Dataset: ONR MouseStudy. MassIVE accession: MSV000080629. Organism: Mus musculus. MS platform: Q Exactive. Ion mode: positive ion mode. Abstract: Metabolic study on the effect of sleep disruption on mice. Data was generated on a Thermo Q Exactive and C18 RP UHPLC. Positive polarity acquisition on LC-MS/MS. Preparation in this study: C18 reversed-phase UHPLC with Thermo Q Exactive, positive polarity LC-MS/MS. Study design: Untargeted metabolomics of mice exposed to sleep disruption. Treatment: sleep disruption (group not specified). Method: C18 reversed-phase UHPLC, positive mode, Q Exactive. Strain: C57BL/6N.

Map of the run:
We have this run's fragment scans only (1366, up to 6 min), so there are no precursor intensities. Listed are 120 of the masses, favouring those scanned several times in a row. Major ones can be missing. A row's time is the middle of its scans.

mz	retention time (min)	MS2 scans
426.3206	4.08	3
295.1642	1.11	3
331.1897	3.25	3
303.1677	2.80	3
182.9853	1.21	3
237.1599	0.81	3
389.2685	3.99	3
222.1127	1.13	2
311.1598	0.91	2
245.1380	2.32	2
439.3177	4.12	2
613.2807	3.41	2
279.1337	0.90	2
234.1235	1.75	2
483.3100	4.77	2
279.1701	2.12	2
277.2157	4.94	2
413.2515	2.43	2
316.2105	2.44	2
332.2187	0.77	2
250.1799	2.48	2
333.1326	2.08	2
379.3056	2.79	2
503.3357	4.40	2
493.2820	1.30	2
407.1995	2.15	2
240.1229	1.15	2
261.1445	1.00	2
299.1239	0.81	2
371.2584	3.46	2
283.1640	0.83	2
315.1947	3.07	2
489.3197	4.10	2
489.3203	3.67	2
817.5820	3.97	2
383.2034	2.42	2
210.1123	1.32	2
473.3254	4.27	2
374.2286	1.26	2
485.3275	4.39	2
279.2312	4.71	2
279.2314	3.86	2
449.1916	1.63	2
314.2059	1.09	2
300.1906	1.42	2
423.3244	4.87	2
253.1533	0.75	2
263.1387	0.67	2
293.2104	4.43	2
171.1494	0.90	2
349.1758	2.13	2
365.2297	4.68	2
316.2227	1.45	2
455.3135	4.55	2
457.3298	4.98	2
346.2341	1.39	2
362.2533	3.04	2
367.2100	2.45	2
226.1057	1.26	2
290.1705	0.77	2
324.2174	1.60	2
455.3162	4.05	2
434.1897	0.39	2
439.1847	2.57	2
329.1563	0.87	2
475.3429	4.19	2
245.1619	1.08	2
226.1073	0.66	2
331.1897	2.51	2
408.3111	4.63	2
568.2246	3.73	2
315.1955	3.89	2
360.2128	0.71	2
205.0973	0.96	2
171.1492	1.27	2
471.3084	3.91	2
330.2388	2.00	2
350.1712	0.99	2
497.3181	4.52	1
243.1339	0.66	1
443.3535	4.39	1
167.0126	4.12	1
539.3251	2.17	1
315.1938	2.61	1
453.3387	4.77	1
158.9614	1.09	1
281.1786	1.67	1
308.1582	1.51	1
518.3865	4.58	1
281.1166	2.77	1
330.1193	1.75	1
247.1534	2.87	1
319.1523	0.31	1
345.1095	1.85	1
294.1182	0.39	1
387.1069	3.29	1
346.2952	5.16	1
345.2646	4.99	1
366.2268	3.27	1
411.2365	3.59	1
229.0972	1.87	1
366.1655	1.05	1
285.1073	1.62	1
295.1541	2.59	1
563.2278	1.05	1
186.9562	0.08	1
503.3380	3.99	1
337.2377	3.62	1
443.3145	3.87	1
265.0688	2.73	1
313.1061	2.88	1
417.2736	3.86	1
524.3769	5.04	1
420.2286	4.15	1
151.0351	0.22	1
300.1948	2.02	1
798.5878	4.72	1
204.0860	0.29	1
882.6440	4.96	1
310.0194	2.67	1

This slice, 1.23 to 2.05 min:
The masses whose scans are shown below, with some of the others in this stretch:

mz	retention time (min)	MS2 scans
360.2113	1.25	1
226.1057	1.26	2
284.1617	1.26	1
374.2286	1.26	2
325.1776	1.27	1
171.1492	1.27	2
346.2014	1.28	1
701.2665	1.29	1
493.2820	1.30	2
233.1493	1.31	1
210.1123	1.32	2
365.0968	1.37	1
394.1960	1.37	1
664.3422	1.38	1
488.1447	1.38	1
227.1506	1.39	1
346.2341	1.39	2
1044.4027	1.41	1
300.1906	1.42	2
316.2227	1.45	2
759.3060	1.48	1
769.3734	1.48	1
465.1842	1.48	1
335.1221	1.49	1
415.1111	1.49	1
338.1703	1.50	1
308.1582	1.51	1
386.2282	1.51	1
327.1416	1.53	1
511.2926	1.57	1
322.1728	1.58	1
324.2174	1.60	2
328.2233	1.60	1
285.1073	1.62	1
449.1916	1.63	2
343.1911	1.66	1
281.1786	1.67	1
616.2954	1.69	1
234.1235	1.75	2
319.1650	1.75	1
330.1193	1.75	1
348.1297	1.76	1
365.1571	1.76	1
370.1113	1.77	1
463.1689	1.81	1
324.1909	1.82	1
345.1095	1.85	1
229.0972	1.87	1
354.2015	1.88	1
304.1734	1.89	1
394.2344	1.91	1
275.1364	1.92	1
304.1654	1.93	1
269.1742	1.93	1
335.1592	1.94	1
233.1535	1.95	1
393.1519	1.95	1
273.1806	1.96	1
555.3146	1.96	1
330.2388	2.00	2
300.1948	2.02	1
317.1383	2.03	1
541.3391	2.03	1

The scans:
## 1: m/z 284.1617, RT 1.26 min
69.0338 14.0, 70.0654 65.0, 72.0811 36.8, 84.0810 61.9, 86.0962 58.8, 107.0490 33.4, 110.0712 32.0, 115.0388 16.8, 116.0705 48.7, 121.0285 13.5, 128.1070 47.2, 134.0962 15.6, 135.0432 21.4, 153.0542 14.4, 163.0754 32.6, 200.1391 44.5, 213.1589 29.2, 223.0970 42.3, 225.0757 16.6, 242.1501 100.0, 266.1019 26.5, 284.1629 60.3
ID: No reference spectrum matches. Ranked ion formulas (unconfirmed): C11H27NO5P+ 0.13. By mass alone: 134.0962 C9H12N+, 116.0705 C5H10NO2+, 115.0388 C5H7O3+, 86.0962 C5H12N+, 84.0810 C5H10N+, 72.0811 C4H10N+, 70.0654 C4H8N+, 69.0338 C4H5O+. Possible markers: 86.0962 (leucine or isoleucine immonium), 84.0810 (lysine or pipecolate immonium), 70.0654 (proline immonium).

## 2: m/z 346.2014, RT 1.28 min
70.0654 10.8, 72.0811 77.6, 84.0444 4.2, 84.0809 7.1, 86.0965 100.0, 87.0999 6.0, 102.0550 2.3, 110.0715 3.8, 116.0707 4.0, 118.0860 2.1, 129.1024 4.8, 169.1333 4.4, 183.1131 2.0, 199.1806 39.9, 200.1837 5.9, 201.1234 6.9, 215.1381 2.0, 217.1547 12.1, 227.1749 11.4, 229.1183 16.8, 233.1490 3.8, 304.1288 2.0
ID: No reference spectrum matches. No confident formula. By mass alone: 86.0965 C5H12N+, 84.0809 C5H10N+, 72.0811 C4H10N+, 70.0654 C4H8N+. Possible markers: 86.0965 (leucine or isoleucine immonium).

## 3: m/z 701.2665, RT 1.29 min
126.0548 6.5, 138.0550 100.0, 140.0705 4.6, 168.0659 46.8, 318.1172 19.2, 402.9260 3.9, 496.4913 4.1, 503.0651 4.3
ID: C27H45N2O19+; most likely C27H44N2O19 as [M+H]+. No structure assigned.
Structure candidates for C27H44N2O19 [M+H]+, most likely first:
  CC(=O)NC1C(OC2C(COC(C)=O)OC(O)C(NC(C)=O)C2OC(C)C(=O)O)OC(CO)C(OC2OC(CO)C(O)C(O)C2O)C1O (in silico): 0.13
  not listed: 0.87
Annotated peaks:
  126.0548 C6H8NO2+
  138.0550 C7H8NO2+
  140.0705 C7H10NO2+
  168.0659 C8H10NO3+
  318.1172 C13H20NO8+
  503.0651 C14H19N2O18+ loss of C13H26O

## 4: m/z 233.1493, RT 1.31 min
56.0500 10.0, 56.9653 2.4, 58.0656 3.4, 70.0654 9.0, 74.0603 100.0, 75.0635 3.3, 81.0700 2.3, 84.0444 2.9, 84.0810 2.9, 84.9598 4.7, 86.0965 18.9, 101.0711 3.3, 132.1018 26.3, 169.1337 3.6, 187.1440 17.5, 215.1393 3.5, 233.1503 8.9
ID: C10H21N2O4+; most likely C10H20N2O4 as [M+H]+. No structure assigned.
Annotated peaks:
  56.0500 C3H6N+ loss of C7H15NO4
  70.0654 C4H8N+ loss of C6H13NO4
  74.0603 C3H8NO+ loss of C7H13NO3
  86.0965 C5H12N+ loss of C5H9NO4
  132.1018 C6H14NO2+ loss of C4H7NO2
  187.1440 C9H19N2O2+ loss of CH2O2
  233.1503 C10H21N2O4+ (precursor)

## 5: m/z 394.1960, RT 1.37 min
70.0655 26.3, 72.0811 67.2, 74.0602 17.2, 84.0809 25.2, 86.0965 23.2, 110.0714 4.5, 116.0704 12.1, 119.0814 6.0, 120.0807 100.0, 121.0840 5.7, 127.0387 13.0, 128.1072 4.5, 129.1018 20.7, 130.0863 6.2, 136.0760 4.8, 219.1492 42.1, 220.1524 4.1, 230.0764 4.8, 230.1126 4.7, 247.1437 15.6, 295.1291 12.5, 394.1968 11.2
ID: Tentatively Val-Phe-Glu, CC(C)C(N)C(=O)NC(Cc1ccccc1)C(=O)NC(CCC(=O)O)C(=O)O or a related isomer (C19H27N3O6, [M+H]+).
Annotated peaks:
  70.0655 C4H8N+
  72.0811 C4H10N+
  74.0602 C3H8NO+
  84.0809 C5H10N+
  86.0965 C5H12N+
  110.0714 C5H8N3+
  116.0704 C5H10NO2+
  119.0814 C4H11N2O2+
  120.0807 C8H10N+
  127.0387 C6H7O3+
  128.1072 C7H14NO+
  129.1018 C6H13N2O+
  130.0863 C6H12NO2+
  136.0760 C8H10NO+
  219.1492 C13H19N2O+ loss of C6H9NO5
  230.0764 C8H12N3O5+ loss of C11H16O
  230.1126 C9H16N3O4+ loss of C10H12O2
  247.1437 C14H19N2O2+ loss of C5H9NO4
  295.1291 C14H19N2O5+ loss of C5H9NO
  394.1968 C19H28N3O6+ (precursor)

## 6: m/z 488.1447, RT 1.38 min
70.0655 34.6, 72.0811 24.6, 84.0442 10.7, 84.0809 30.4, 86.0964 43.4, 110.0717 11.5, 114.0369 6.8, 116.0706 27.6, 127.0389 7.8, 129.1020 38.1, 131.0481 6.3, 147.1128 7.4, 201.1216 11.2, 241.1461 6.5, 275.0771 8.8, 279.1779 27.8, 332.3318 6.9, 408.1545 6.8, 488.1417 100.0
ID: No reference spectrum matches. No confident formula. By mass alone: 147.1128 C6H15N2O2+, 116.0706 C5H10NO2+, 86.0964 C5H12N+, 84.0809 C5H10N+, 84.0442 C4H6NO+, 72.0811 C4H10N+, 70.0655 C4H8N+. Possible markers: 86.0964 (leucine or isoleucine immonium), 84.0809 (lysine or pipecolate immonium), 84.0442 (glutamate or glutamine fragment).

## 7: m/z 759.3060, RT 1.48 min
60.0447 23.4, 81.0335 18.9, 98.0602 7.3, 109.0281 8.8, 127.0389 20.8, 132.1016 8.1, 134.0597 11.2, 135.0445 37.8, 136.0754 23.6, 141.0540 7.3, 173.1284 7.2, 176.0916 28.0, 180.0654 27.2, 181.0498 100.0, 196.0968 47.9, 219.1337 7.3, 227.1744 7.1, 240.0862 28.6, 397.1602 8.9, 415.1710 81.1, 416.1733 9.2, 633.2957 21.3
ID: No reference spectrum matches. No confident formula. By mass alone: 60.0447 C2H6NO+.

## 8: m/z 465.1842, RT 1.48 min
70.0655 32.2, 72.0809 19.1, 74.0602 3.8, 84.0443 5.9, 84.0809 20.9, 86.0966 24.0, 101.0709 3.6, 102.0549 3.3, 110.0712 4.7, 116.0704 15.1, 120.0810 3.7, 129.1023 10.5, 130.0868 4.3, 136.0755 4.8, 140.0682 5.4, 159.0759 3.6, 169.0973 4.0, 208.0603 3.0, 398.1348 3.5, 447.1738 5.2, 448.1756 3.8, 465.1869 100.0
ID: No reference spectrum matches. Ranked ion formulas (unconfirmed): C20H30N2NaO9+ 0.18; C22H29N2O9+ 0.13. Precursor loses H2O to 447.1738. By mass alone: 159.0759 C6H11N2O3+, 130.0868 C6H12NO2+, 120.0810 C8H10N+, 116.0704 C5H10NO2+, 102.0549 C4H8NO2+, 101.0709 C4H9N2O+, 86.0966 C5H12N+, 84.0809 C5H10N+, 84.0443 C4H6NO+, 74.0602 C3H8NO+, 72.0809 C4H10N+, 70.0655 C4H8N+. Possible markers: 86.0966 (leucine or isoleucine immonium), 84.0809 (lysine or pipecolate immonium), 84.0443 (glutamate or glutamine fragment).

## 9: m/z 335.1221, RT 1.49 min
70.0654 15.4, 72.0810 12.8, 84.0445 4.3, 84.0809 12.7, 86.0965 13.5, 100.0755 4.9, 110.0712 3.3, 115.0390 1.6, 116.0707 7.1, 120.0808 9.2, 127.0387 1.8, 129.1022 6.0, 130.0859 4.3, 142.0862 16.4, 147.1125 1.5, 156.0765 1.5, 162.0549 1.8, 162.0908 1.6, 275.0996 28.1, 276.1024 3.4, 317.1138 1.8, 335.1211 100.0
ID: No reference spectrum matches. No confident formula. By mass alone: 147.1125 C6H15N2O2+, 120.0808 C8H10N+, 116.0707 C5H10NO2+, 115.0390 C5H7O3+, 86.0965 C5H12N+, 84.0809 C5H10N+, 84.0445 C4H6NO+, 72.0810 C4H10N+, 70.0654 C4H8N+. Possible markers: 120.0808 (phenylalanine immonium), 86.0965 (leucine or isoleucine immonium), 84.0809 (lysine or pipecolate immonium).

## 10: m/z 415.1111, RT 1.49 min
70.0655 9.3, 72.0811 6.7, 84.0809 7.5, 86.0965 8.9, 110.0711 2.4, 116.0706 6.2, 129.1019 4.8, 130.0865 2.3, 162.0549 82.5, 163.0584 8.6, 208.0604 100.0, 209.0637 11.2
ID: Ion formula probably C20H19N2O8+.
Annotated peaks:
  70.0655 C4H8N+
  72.0811 C4H10N+
  84.0809 C5H10N+
  116.0706 C5H10NO2+
  162.0549 C9H8NO2+
  208.0604 C10H10NO4+

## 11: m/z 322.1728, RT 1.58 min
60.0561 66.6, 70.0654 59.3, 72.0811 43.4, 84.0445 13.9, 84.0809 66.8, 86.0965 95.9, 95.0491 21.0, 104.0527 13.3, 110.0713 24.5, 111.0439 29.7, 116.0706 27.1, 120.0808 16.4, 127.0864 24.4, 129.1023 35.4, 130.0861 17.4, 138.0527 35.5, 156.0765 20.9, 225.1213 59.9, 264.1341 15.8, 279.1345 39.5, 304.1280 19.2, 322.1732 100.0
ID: C14H25N3NaO4+; most likely C14H25N3O4 as [M+Na]+. No structure assigned. This scan alone may not settle the call.
Annotated peaks:
  70.0654 C4H8N+
  72.0811 C4H10N+
  84.0445 C4H6NO+
  84.0809 C5H10N+
  86.0965 C5H12N+
  95.0491 C6H7O+
  110.0713 C5H8N3+
  111.0439 C6H7O2+
  116.0706 C5H10NO2+
  120.0808 C8H10N+
  127.0864 C6H11N2O+ loss of C8H14NNaO3
  129.1023 C6H13N2O+ loss of C8H12NNaO3
  130.0861 C6H12NO2+ loss of C8H13N2NaO2
  138.0527 C5H9NNaO2+ loss of C9H16N2O2
  156.0765 C6H10N3O2+ loss of C8H15NaO2
  225.1213 C9H18N2NaO3+ loss of C5H7NO
  322.1732 C14H25N3NaO4+ (precursor)

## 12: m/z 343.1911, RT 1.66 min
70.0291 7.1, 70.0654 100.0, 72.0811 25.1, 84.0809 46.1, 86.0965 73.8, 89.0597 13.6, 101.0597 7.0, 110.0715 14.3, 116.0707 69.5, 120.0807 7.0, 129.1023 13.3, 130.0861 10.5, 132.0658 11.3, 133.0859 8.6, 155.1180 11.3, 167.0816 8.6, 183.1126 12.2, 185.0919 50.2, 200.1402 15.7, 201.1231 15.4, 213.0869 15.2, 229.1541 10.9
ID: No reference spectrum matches. No confident formula. By mass alone: 132.0658 C5H10NO3+, 120.0807 C8H10N+, 116.0707 C5H10NO2+, 89.0597 C4H9O2+, 86.0965 C5H12N+, 84.0809 C5H10N+, 72.0811 C4H10N+, 70.0654 C4H8N+, 70.0291 C3H4NO+. Possible markers: 86.0965 (leucine or isoleucine immonium), 84.0809 (lysine or pipecolate immonium), 70.0654 (proline immonium).

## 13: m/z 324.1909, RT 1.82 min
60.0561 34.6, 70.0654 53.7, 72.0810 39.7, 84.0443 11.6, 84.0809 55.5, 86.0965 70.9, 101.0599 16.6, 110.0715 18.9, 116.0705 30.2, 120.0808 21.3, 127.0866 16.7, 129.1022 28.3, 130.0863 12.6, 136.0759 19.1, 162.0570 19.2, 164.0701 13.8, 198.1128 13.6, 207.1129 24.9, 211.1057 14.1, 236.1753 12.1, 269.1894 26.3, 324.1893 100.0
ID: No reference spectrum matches. Ranked ion formulas (unconfirmed): C16H26N3O4+ 0.27. By mass alone: 120.0808 C8H10N+, 116.0705 C5H10NO2+, 86.0965 C5H12N+, 84.0809 C5H10N+, 84.0443 C4H6NO+, 72.0810 C4H10N+, 70.0654 C4H8N+. Possible markers: 120.0808 (phenylalanine immonium), 86.0965 (leucine or isoleucine immonium), 84.0809 (lysine or pipecolate immonium).

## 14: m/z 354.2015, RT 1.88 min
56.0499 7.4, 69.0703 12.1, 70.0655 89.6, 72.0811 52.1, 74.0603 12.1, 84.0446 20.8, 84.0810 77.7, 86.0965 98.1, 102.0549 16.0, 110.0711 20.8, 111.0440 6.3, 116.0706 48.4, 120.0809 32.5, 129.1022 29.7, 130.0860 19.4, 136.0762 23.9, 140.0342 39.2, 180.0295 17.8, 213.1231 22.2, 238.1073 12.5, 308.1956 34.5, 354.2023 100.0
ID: C15H29N3NaO5+; most likely C15H29N3O5 as [M+Na]+. No structure assigned. This ion alone may not settle the call.
Annotated peaks:
  56.0499 C3H6N+
  69.0703 C5H9+
  70.0655 C4H8N+
  72.0811 C4H10N+
  74.0603 C3H8NO+
  84.0446 C4H6NO+
  84.0810 C5H10N+
  86.0965 C5H12N+
  102.0549 C4H8NO2+
  110.0711 C5H8N3+
  111.0440 C6H7O2+
  116.0706 C5H10NO2+
  120.0809 C8H10N+
  129.1022 C6H13N2O+
  130.0860 C6H12NO2+
  136.0762 C8H10NO+
  140.0342 C6H6NO3+
  180.0295 C8H6NO4+
  213.1231 C10H17N2O3+ loss of C5H12NNaO2
  238.1073 C12H16NO4+
  308.1956 C14H27N3NaO3+ loss of CH2O2
  354.2023 C15H29N3NaO5+ (precursor)

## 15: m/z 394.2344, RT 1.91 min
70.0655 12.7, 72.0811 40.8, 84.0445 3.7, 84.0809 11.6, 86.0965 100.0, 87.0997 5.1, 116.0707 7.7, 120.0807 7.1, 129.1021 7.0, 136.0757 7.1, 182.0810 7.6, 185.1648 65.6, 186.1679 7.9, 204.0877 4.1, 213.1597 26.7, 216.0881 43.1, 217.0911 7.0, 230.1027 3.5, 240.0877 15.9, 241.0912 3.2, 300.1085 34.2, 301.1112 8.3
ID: Tentatively Leu-Val-Tyr, CC(C)CC(N)C(=O)NC(C(=O)NC(Cc1ccc(O)cc1)C(=O)O)C(C)C or a related isomer (C20H31N3O5, [M+H]+).
Annotated peaks:
  70.0655 C4H8N+
  72.0811 C4H10N+
  84.0809 C5H10N+
  86.0965 C5H12N+
  116.0707 C5H10NO2+
  120.0807 C8H10N+
  129.1021 C6H13N2O+
  136.0757 C8H10NO+
  182.0810 C9H12NO3+
  185.1648 C10H21N2O+
  204.0877 C8H14NO5+ loss of C12H18N2
  213.1597 C11H21N2O2+ loss of C9H11NO3
  216.0881 C12H12N2O2+•
  240.0877 C11H14NO5+ loss of C9H18N2

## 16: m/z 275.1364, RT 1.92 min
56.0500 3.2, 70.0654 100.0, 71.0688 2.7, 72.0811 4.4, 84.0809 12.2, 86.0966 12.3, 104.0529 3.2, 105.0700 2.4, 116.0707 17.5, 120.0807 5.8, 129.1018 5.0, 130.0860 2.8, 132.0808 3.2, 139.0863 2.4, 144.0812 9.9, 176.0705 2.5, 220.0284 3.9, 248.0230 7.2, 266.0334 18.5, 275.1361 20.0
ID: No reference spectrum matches. Ranked ion formulas (unconfirmed): C8H24N2O6P+ 0.11. By mass alone: 120.0807 C8H10N+, 116.0707 C5H10NO2+, 86.0966 C5H12N+, 84.0809 C5H10N+, 70.0654 C4H8N+. Possible markers: 70.0654 (proline immonium).

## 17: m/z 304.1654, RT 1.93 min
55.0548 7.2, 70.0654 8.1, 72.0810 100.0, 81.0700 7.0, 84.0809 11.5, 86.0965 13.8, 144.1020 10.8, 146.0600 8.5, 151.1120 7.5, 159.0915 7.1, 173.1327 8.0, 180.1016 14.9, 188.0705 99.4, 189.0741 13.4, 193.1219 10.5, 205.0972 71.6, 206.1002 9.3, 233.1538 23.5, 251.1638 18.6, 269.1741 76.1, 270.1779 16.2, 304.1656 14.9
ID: Likely Val-trp, CC(C)C(N)C(=O)NC(Cc1c[nH]c2ccccc12)C(=O)O or a close isomer (C16H21N3O3, [M+H]+).
Annotated peaks:
  55.0548 C4H7+
  70.0654 C4H8N+
  72.0810 C4H10N+
  81.0700 C6H9+
  84.0809 C5H10N+
  86.0965 C5H12N+
  144.1020 C7H14NO2+ loss of C9H8N2O
  146.0600 C9H8NO+ loss of C7H14N2O2
  151.1120 C10H15O+ loss of C6H7N3O2
  159.0915 C10H11N2+ loss of C6H11NO3
  173.1327 C13H17+ loss of C3H5N3O3
  180.1016 C10H14NO2+ loss of C6H8N2O
  188.0705 C11H10NO2+ loss of C5H12N2O
  193.1219 C12H17O2+ loss of C4H5N3O
  205.0972 C11H13N2O2+ loss of C5H9NO
  233.1538 C15H21O2+ loss of CHN3O
  251.1638 C13H21N3O2+•
  304.1656 C16H22N3O3+ (precursor)

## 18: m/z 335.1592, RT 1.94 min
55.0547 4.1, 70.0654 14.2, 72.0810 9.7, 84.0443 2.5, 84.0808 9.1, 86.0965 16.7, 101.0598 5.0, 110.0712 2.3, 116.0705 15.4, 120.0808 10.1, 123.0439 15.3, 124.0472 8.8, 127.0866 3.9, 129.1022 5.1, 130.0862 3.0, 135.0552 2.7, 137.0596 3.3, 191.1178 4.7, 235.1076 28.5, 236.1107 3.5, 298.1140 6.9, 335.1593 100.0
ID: Ion formula probably C17H23N2O5+. This ion alone may not settle the call.
Annotated peaks:
  55.0547 C4H7+
  70.0654 C4H8N+
  72.0810 C4H10N+
  84.0443 C4H6NO+
  84.0808 C5H10N+
  86.0965 C5H12N+
  101.0598 C5H9O2+
  116.0705 C5H10NO2+
  120.0808 C8H10N+
  123.0439 C7H7O2+
  127.0866 C6H11N2O+
  129.1022 C6H13N2O+
  130.0862 C6H12NO2+
  135.0552 C7H7N2O+
  137.0596 C8H9O2+ loss of C9H14N2O3
  191.1178 C11H15N2O+ loss of C6H8O4
  235.1076 C12H15N2O3+ loss of C5H8O2
  335.1593 C17H23N2O5+ (precursor)

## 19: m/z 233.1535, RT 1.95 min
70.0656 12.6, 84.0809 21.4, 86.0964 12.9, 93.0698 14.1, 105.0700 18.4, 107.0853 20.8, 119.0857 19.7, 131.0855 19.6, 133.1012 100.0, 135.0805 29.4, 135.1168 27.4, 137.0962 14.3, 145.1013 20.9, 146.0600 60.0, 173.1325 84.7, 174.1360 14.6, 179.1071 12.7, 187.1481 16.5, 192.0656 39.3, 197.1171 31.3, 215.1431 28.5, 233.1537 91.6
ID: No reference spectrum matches. No confident formula. Precursor loses H2O to 215.1431, CH2O2 to 187.1481, C2H4O2 to 173.1325. By mass alone: 173.1325 C13H17+, 145.1013 C11H13+, 135.1168 C10H15+, 133.1012 C10H13+, 131.0855 C10H11+, 119.0857 C9H11+, 107.0853 C8H11+, 105.0700 C8H9+, 93.0698 C7H9+, 86.0964 C5H12N+, 84.0809 C5H10N+, 70.0656 C4H8N+. Possible markers: 84.0809 (lysine or pipecolate immonium).

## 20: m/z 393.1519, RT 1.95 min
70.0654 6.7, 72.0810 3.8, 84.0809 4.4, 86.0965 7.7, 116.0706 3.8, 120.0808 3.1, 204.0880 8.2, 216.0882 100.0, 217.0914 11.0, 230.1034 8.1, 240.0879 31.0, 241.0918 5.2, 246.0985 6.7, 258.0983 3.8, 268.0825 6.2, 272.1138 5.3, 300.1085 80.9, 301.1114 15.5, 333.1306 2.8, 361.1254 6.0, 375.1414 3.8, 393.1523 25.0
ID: [M+H]+ of C16H20N6O6; best candidate, uncertain: COC(=O)NC(C(=O)OC)C(O)Cc1c(C)nc2n(C)c3nc[nH]c3c(=O)n12. Likely class: Carboxylic acids and derivatives.
Structure candidates for C16H20N6O6 [M+H]+, most likely first:
  COC(=O)NC(C(=O)OC)C(O)Cc1c(C)nc2n(C)c3nc[nH]c3c(=O)n12: 0.66
  COC(=O)NC(CC(O)c1c(C)nc2n(C)c3nc[nH]c3c(=O)n12)C(=O)OC (in silico): 0.03
  not listed: 0.31
Annotated peaks:
  70.0654 C4H8N+
  84.0809 C5H10N+
  86.0965 C5H12N+
  204.0880 C9H10N5O+ loss of C7H11NO5
  216.0882 C10H10N5O+ loss of C6H11NO5
  300.1085 C14H14N5O3+ loss of C2H7NO3
  361.1254 C15H17N6O5+ loss of CH4O
  393.1523 C16H21N6O6+ (precursor)

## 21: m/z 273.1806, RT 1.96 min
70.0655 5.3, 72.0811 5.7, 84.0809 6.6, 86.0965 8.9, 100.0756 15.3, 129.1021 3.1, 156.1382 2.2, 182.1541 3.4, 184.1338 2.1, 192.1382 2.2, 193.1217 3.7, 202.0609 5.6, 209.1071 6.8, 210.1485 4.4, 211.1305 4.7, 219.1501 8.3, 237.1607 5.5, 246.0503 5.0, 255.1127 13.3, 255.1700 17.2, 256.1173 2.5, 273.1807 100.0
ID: Ion formula probably C13H25N2O4+.
Annotated peaks:
  70.0655 C4H8N+
  72.0811 C4H10N+
  84.0809 C5H10N+ loss of C8H15NO4
  86.0965 C5H12N+ loss of C8H13NO4
  100.0756 C5H10NO+ loss of C8H15NO3
  129.1021 C6H13N2O+ loss of C7H12O3
  156.1382 C9H18NO+ loss of C4H7NO3
  182.1541 C11H20NO+ loss of C2H5NO3
  184.1338 C10H18NO2+ loss of C3H7NO2
  192.1382 C12H18NO+
  193.1217 C12H17O2+
  210.1485 C12H20NO2+ loss of CH5NO2
  219.1501 C13H19N2O+ loss of 3 H2O
  237.1607 C13H21N2O2+ loss of 2 H2O
  255.1700 C13H23N2O3+ loss of H2O
  273.1807 C13H25N2O4+ (precursor)

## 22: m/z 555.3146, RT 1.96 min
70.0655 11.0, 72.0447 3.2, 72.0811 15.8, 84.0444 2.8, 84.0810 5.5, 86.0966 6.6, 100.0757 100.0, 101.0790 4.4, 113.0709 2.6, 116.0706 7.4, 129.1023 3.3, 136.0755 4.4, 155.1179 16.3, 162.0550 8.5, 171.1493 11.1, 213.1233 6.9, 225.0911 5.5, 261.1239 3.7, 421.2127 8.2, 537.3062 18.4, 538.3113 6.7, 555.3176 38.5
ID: C30H43N4O6+; most likely C30H42N4O6 as [M+H]+. No structure assigned. This scan alone may not settle the call.
Annotated peaks:
  70.0655 C4H8N+
  72.0811 C4H10N+
  84.0810 C5H10N+
  86.0966 C5H12N+
  100.0757 C5H10NO+
  116.0706 C5H10NO2+
  136.0755 C8H10NO+
  155.1179 C8H15N2O+
  162.0550 C9H8NO2+
  171.1493 C9H19N2O+
  213.1233 C10H17N2O3+
  225.0911 C15H13O2+
  421.2127 C25H29N2O4+ loss of C5H14N2O2
  537.3062 C30H41N4O5+ loss of H2O
  555.3176 C30H43N4O6+ (precursor)

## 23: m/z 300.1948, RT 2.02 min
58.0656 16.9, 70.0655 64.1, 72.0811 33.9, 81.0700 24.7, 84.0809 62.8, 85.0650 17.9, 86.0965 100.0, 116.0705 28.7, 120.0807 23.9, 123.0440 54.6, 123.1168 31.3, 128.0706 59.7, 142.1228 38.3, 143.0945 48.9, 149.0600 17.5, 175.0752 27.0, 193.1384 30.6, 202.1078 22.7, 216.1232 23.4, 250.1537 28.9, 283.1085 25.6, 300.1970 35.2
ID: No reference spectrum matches. Ranked ion formulas (unconfirmed): C19H26NO2+ 0.51. If right, neutral C19H25NO2, [M+H]+. Assuming C19H26NO2+: fragment formulas: 175.0752 C11H11O2+, 149.0600 C9H9O2+, 142.1228 C8H16NO+, 128.0706 C6H10NO2+, 123.1168 C9H15+, 123.0440 C7H7O2+, 120.0807 C8H10N+, 116.0705 C5H10NO2+, 86.0965 C5H12N+, 85.0650 C5H9O+, 84.0809 C5H10N+, 81.0700 C6H9+, 72.0811 C4H10N+, 70.0655 C4H8N+, 58.0656 C3H8N+.

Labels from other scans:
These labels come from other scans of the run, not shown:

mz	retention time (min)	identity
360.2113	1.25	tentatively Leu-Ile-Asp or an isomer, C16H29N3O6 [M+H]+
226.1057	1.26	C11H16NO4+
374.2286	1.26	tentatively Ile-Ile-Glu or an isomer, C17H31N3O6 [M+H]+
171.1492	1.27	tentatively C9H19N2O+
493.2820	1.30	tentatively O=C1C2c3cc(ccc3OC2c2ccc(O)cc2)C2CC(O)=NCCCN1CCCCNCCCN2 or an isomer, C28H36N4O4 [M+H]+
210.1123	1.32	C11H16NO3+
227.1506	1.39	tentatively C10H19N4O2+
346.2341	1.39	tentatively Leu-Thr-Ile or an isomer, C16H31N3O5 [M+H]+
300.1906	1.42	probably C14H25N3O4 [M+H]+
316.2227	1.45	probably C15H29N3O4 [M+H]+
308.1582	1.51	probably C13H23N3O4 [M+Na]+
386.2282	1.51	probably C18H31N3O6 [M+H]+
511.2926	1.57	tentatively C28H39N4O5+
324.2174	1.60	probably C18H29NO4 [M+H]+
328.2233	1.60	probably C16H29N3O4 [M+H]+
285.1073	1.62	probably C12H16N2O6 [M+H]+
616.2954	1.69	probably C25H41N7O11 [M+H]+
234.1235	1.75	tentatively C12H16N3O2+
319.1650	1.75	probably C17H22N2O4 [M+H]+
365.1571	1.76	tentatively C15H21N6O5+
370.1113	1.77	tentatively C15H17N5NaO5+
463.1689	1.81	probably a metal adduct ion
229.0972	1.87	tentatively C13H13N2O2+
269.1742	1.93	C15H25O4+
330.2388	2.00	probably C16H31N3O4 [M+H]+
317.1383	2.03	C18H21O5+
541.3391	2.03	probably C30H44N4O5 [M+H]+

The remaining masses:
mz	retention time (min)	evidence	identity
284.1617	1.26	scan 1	unknown
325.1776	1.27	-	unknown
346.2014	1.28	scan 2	unknown
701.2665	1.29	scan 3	probably C27H44N2O19 [M+H]+
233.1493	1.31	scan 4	probably C10H20N2O4 [M+H]+
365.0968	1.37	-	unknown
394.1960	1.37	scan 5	tentatively Val-Phe-Glu or an isomer, C19H27N3O6 [M+H]+
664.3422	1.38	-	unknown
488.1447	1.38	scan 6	unknown
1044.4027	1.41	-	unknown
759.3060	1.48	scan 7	unknown
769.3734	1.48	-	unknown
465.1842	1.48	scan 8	unknown
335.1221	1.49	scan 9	unknown
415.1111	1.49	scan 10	tentatively C20H19N2O8+
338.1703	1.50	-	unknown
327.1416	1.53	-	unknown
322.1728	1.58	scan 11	probably C14H25N3O4 [M+Na]+
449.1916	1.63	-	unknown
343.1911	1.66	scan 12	unknown
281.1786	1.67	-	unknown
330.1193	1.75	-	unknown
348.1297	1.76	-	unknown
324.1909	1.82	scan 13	unknown
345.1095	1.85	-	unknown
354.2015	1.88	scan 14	probably C15H29N3O5 [M+Na]+
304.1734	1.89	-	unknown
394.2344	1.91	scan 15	tentatively Leu-Val-Tyr or an isomer, C20H31N3O5 [M+H]+
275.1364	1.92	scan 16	unknown
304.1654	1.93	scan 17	likely Val-trp or an isomer, C16H21N3O3 [M+H]+
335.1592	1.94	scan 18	tentatively C17H23N2O5+
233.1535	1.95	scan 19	unknown
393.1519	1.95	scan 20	tentatively COC(=O)NC(C(=O)OC)C(O)Cc1c(C)nc2n(C)c3nc[nH]c3c(=O)n12, C16H20N6O6 [M+H]+
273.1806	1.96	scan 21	tentatively C13H25N2O4+
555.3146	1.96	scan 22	probably C30H42N4O6 [M+H]+
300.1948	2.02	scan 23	unknown